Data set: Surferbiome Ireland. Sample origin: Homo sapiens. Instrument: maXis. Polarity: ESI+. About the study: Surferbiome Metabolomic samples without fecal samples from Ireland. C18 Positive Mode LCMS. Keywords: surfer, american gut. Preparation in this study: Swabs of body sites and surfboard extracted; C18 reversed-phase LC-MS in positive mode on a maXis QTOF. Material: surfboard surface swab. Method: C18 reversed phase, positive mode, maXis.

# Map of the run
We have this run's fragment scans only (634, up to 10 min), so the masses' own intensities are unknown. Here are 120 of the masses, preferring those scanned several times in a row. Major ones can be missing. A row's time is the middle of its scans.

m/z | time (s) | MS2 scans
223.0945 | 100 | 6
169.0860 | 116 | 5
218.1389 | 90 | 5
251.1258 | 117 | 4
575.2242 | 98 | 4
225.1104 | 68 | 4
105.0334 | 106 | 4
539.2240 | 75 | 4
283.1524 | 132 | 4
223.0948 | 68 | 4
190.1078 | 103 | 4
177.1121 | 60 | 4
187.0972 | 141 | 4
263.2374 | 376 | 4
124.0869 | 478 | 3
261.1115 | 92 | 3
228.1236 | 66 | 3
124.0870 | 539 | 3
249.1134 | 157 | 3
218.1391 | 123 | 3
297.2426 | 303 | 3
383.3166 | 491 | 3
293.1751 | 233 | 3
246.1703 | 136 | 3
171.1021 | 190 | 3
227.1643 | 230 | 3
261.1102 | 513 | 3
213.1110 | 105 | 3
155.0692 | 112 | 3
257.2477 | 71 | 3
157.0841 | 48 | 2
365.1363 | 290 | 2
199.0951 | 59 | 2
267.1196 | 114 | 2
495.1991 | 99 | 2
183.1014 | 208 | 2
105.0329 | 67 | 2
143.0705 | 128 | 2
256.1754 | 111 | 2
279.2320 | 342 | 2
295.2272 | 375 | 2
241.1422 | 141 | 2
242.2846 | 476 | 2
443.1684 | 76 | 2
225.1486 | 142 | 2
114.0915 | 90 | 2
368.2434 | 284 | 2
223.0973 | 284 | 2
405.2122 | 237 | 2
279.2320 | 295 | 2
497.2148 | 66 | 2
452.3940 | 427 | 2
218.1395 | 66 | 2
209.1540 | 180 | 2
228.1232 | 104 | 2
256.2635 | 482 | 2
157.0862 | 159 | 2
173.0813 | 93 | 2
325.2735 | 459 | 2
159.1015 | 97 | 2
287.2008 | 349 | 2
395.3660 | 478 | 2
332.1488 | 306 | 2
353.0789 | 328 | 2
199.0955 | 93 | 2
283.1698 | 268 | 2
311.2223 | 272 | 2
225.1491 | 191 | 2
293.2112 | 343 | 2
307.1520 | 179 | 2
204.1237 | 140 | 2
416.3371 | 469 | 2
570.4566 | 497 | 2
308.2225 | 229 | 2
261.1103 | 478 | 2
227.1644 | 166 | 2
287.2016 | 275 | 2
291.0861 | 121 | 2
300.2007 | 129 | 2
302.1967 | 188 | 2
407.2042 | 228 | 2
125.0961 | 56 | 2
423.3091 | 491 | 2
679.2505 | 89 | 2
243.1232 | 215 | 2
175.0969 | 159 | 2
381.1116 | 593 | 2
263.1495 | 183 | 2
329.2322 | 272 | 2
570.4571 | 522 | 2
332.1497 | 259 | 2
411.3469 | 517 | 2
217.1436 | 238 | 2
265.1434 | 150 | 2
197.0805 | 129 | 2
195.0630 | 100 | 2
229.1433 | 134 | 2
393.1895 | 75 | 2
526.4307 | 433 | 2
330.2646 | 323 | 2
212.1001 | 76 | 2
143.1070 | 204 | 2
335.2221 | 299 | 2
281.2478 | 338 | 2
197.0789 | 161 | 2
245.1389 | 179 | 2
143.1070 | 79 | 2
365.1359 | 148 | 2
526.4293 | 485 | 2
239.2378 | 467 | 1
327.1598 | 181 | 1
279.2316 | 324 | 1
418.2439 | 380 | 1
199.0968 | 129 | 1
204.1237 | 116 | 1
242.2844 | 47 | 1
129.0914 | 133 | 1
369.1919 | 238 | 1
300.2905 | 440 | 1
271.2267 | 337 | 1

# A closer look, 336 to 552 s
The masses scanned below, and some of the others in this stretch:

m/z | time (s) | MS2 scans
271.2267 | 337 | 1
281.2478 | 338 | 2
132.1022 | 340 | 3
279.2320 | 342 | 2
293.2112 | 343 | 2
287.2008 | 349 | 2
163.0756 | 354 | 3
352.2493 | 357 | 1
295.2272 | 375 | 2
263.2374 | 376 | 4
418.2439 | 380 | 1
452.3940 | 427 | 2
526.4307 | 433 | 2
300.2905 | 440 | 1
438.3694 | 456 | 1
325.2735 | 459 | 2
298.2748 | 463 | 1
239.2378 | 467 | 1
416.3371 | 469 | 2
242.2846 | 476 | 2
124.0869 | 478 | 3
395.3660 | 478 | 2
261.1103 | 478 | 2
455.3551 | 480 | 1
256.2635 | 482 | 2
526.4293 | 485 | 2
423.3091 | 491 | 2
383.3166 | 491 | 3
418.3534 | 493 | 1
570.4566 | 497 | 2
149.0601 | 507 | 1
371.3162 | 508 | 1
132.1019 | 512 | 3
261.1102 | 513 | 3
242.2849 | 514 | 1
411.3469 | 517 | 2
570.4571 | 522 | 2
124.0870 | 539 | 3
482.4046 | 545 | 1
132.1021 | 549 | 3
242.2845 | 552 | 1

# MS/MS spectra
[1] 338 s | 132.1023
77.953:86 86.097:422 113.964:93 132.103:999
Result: Ion C6H14NO2+, likely [M+H]+ of C6H13NO2; structure open. Confidence 0.97.
Possible structures for C6H13NO2 [M+H]+ (probability): 0.26 Isoleucine, CCC(C)C(N)C(=O)O; 0.05 Leucine, CC(C)CC(N)C(=O)O; 0.69 something else
Peaks: 132.103 = precursor; 86.097 = C5H12N+

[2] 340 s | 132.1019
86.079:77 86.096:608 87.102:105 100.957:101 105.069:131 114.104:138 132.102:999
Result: Ion C6H14NO2+, likely [M+H]+ of C6H13NO2; structure open. Confidence 0.94. Class: Carboxylic acids and derivatives.
Possible structures for C6H13NO2 [M+H]+ (probability): 0.07 Leucine, CC(C)CC(N)C(=O)O; 0.05 Isoleucine, CCC(C)C(N)C(=O)O; 0.88 something else
Peaks: 132.102 = precursor; 86.096 = C5H12N+

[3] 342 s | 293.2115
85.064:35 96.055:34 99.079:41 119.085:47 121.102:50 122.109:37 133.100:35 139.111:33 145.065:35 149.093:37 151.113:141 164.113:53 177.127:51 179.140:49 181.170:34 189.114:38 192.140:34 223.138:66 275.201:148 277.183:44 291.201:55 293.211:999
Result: Ion formula C18H29O3+; adduct and structure open.

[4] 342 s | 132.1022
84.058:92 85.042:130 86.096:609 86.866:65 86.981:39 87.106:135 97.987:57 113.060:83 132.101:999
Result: Ion C6H14NO2+, likely [M+H]+ of C6H13NO2; structure open. Confidence 0.99.
Possible structures for C6H13NO2 [M+H]+ (probability): 0.15 Isoleucine, CCC(C)C(N)C(=O)O; 0.05 Leucine, CC(C)CC(N)C(=O)O; 0.80 something else
Peaks: 132.101 = precursor; 86.096 = C5H12N+

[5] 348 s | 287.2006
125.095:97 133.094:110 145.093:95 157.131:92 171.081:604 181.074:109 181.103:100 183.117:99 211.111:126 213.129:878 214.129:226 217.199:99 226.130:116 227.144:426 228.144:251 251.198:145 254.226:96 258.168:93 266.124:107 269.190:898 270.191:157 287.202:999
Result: Ion formula C19H27O2+; adduct and structure open.

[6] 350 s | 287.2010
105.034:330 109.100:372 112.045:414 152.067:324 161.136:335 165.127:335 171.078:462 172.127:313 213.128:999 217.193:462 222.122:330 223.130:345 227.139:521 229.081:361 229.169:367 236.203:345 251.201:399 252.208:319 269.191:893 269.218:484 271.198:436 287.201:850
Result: Ion formula C19H27O2+; adduct and structure open. Some main peaks are unassigned, so the spectrum may be mixed.

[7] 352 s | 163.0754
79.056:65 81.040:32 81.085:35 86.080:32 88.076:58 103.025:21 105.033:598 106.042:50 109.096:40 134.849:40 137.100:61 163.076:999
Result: Ion C10H11O2+, likely [M+H]+ of C10H10O2; structure open. Confidence 0.86.
Possible structures for C10H10O2 [M+H]+ (probability): 0.39 Allyl benzoate, C=CCOC(=O)c1ccccc1; 0.17 Benzoylacetone, CC(=O)CC(=O)c1ccccc1; 0.13 1-(7-methoxycyclohepta-1,3,4,6-tetraen-1-yl)ethanone, COC1=CC=C=CC=C1C(C)=O; 0.31 something else
Peaks: 163.076 = precursor; 105.033 = C7H5O+

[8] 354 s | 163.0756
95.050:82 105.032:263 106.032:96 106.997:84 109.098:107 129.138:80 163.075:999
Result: Best ion formula, uncertain: C10H11O2+. A better scan would help confirm this.

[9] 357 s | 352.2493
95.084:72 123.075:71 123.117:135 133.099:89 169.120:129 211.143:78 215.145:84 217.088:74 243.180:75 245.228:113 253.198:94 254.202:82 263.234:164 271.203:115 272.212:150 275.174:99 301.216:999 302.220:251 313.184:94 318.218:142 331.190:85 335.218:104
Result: Best ion formula, uncertain: C20H34NO4+.

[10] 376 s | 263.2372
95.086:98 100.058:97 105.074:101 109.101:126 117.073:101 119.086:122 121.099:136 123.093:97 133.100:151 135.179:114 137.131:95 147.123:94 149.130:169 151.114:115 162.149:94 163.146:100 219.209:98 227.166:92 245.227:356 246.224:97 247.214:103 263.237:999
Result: Ion formula C18H31O+; adduct and structure open.

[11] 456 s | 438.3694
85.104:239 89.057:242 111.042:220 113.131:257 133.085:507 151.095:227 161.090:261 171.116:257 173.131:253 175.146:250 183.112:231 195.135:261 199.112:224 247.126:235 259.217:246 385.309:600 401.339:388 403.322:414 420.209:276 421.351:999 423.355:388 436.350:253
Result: Small ions: 171.116 C13H15+.

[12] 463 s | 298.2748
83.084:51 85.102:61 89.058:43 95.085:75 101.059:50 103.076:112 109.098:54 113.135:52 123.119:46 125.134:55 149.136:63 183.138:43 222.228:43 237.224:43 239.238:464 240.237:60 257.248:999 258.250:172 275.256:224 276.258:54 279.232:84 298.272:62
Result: Ion formula C18H36NO2+; adduct and structure open. Confidence 0.95.
Peaks: 298.272 = precursor; 257.248 = C16H33O2+; 239.238 = C16H31O+; 183.138 = C11H19O2+; 103.076 = C5H11O2+; 101.059 = C5H9O2+; 95.085 = C7H11+; 85.102 = C6H13+

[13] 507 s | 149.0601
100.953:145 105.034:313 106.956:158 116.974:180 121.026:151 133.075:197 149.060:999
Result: Ion C9H9O2+, likely [M+H]+ of C9H8O2; structure open.

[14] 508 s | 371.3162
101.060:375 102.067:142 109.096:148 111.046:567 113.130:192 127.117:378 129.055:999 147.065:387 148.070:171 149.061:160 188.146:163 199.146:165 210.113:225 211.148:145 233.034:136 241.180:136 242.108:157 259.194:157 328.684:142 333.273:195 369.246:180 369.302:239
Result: Ion formula C22H43O4+; adduct and structure open.

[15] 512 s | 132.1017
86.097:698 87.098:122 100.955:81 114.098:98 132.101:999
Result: Ion C6H14NO2+, likely [M+H]+ of C6H13NO2; structure open. Confidence 0.95.
Possible structures for C6H13NO2 [M+H]+ (probability): 0.26 Isoleucine, CCC(C)C(N)C(=O)O; 0.03 Leucine, CC(C)CC(N)C(=O)O; 0.71 something else
Peaks: 132.101 = precursor; 86.097 = C5H12N+

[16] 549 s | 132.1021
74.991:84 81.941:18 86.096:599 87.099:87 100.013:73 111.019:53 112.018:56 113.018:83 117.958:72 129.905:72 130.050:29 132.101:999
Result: Ion C6H14NO2+, likely [M+H]+ of C6H13NO2; structure open. Confidence 0.90.
Possible structures for C6H13NO2 [M+H]+ (probability): 0.26 Leucine, CC(C)CC(N)C(=O)O; 0.05 Isoleucine, CCC(C)C(N)C(=O)O; 0.69 something else
Peaks: 132.101 = precursor; 86.096 = C5H12N+

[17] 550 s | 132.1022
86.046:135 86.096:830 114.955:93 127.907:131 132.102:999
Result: Ion C6H14NO2+, likely [M+H]+ of C6H13NO2; structure open. Confidence 0.96.
Possible structures for C6H13NO2 [M+H]+ (probability): 0.26 Isoleucine, CCC(C)C(N)C(=O)O; 0.04 Leucine, CC(C)CC(N)C(=O)O; 0.70 something else
Peaks: 132.102 = precursor; 86.096 = C5H12N+

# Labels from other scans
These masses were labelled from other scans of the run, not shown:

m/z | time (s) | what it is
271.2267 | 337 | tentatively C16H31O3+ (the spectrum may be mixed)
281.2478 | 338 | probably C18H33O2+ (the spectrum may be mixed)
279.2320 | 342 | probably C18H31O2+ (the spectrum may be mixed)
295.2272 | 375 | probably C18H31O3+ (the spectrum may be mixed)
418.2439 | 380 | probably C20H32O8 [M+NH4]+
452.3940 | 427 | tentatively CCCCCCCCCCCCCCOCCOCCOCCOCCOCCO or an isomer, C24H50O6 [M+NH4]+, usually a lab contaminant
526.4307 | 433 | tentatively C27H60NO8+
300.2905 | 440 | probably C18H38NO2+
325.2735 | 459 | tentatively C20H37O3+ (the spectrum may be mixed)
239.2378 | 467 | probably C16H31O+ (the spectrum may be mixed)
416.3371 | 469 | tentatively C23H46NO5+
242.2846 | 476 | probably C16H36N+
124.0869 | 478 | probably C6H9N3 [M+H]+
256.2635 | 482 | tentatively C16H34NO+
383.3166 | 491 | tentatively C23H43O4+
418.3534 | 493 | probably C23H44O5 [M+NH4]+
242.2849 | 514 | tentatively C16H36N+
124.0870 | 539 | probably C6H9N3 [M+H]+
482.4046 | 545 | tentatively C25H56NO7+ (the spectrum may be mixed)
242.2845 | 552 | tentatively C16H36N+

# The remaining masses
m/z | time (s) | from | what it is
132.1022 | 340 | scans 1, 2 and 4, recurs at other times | probably C6H13NO2 [M+H]+ (perhaps background, or a peak's tail)
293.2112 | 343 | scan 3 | probably C18H29O3+
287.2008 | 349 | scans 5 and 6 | probably C19H27O2+
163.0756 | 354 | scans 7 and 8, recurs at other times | probably C10H10O2 [M+H]+ (perhaps background, or a peak's tail)
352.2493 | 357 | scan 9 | tentatively C20H34NO4+
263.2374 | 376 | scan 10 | probably C18H31O+
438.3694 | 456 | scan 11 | no label
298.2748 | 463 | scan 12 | C18H36NO2+
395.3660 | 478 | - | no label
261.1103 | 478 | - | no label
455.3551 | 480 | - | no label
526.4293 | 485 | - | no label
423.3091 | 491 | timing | probably [M+Na]+ of the molecule that gives 418.3534 (C23H44O5)
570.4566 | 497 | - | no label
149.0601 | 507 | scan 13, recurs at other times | probably C9H8O2 [M+H]+ (perhaps background, or a peak's tail)
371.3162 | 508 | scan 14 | probably C22H43O4+
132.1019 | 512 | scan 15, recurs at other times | probably C6H13NO2 [M+H]+ (perhaps background, or a peak's tail)
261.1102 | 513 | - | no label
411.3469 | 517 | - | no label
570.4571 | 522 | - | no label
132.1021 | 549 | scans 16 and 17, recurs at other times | probably C6H13NO2 [M+H]+ (perhaps background, or a peak's tail)

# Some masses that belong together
- At 493 s, 2 masses probably come from one molecule, C23H44O5: 418.3534 [M+NH4]+ and 423.3091 [M+Na]+.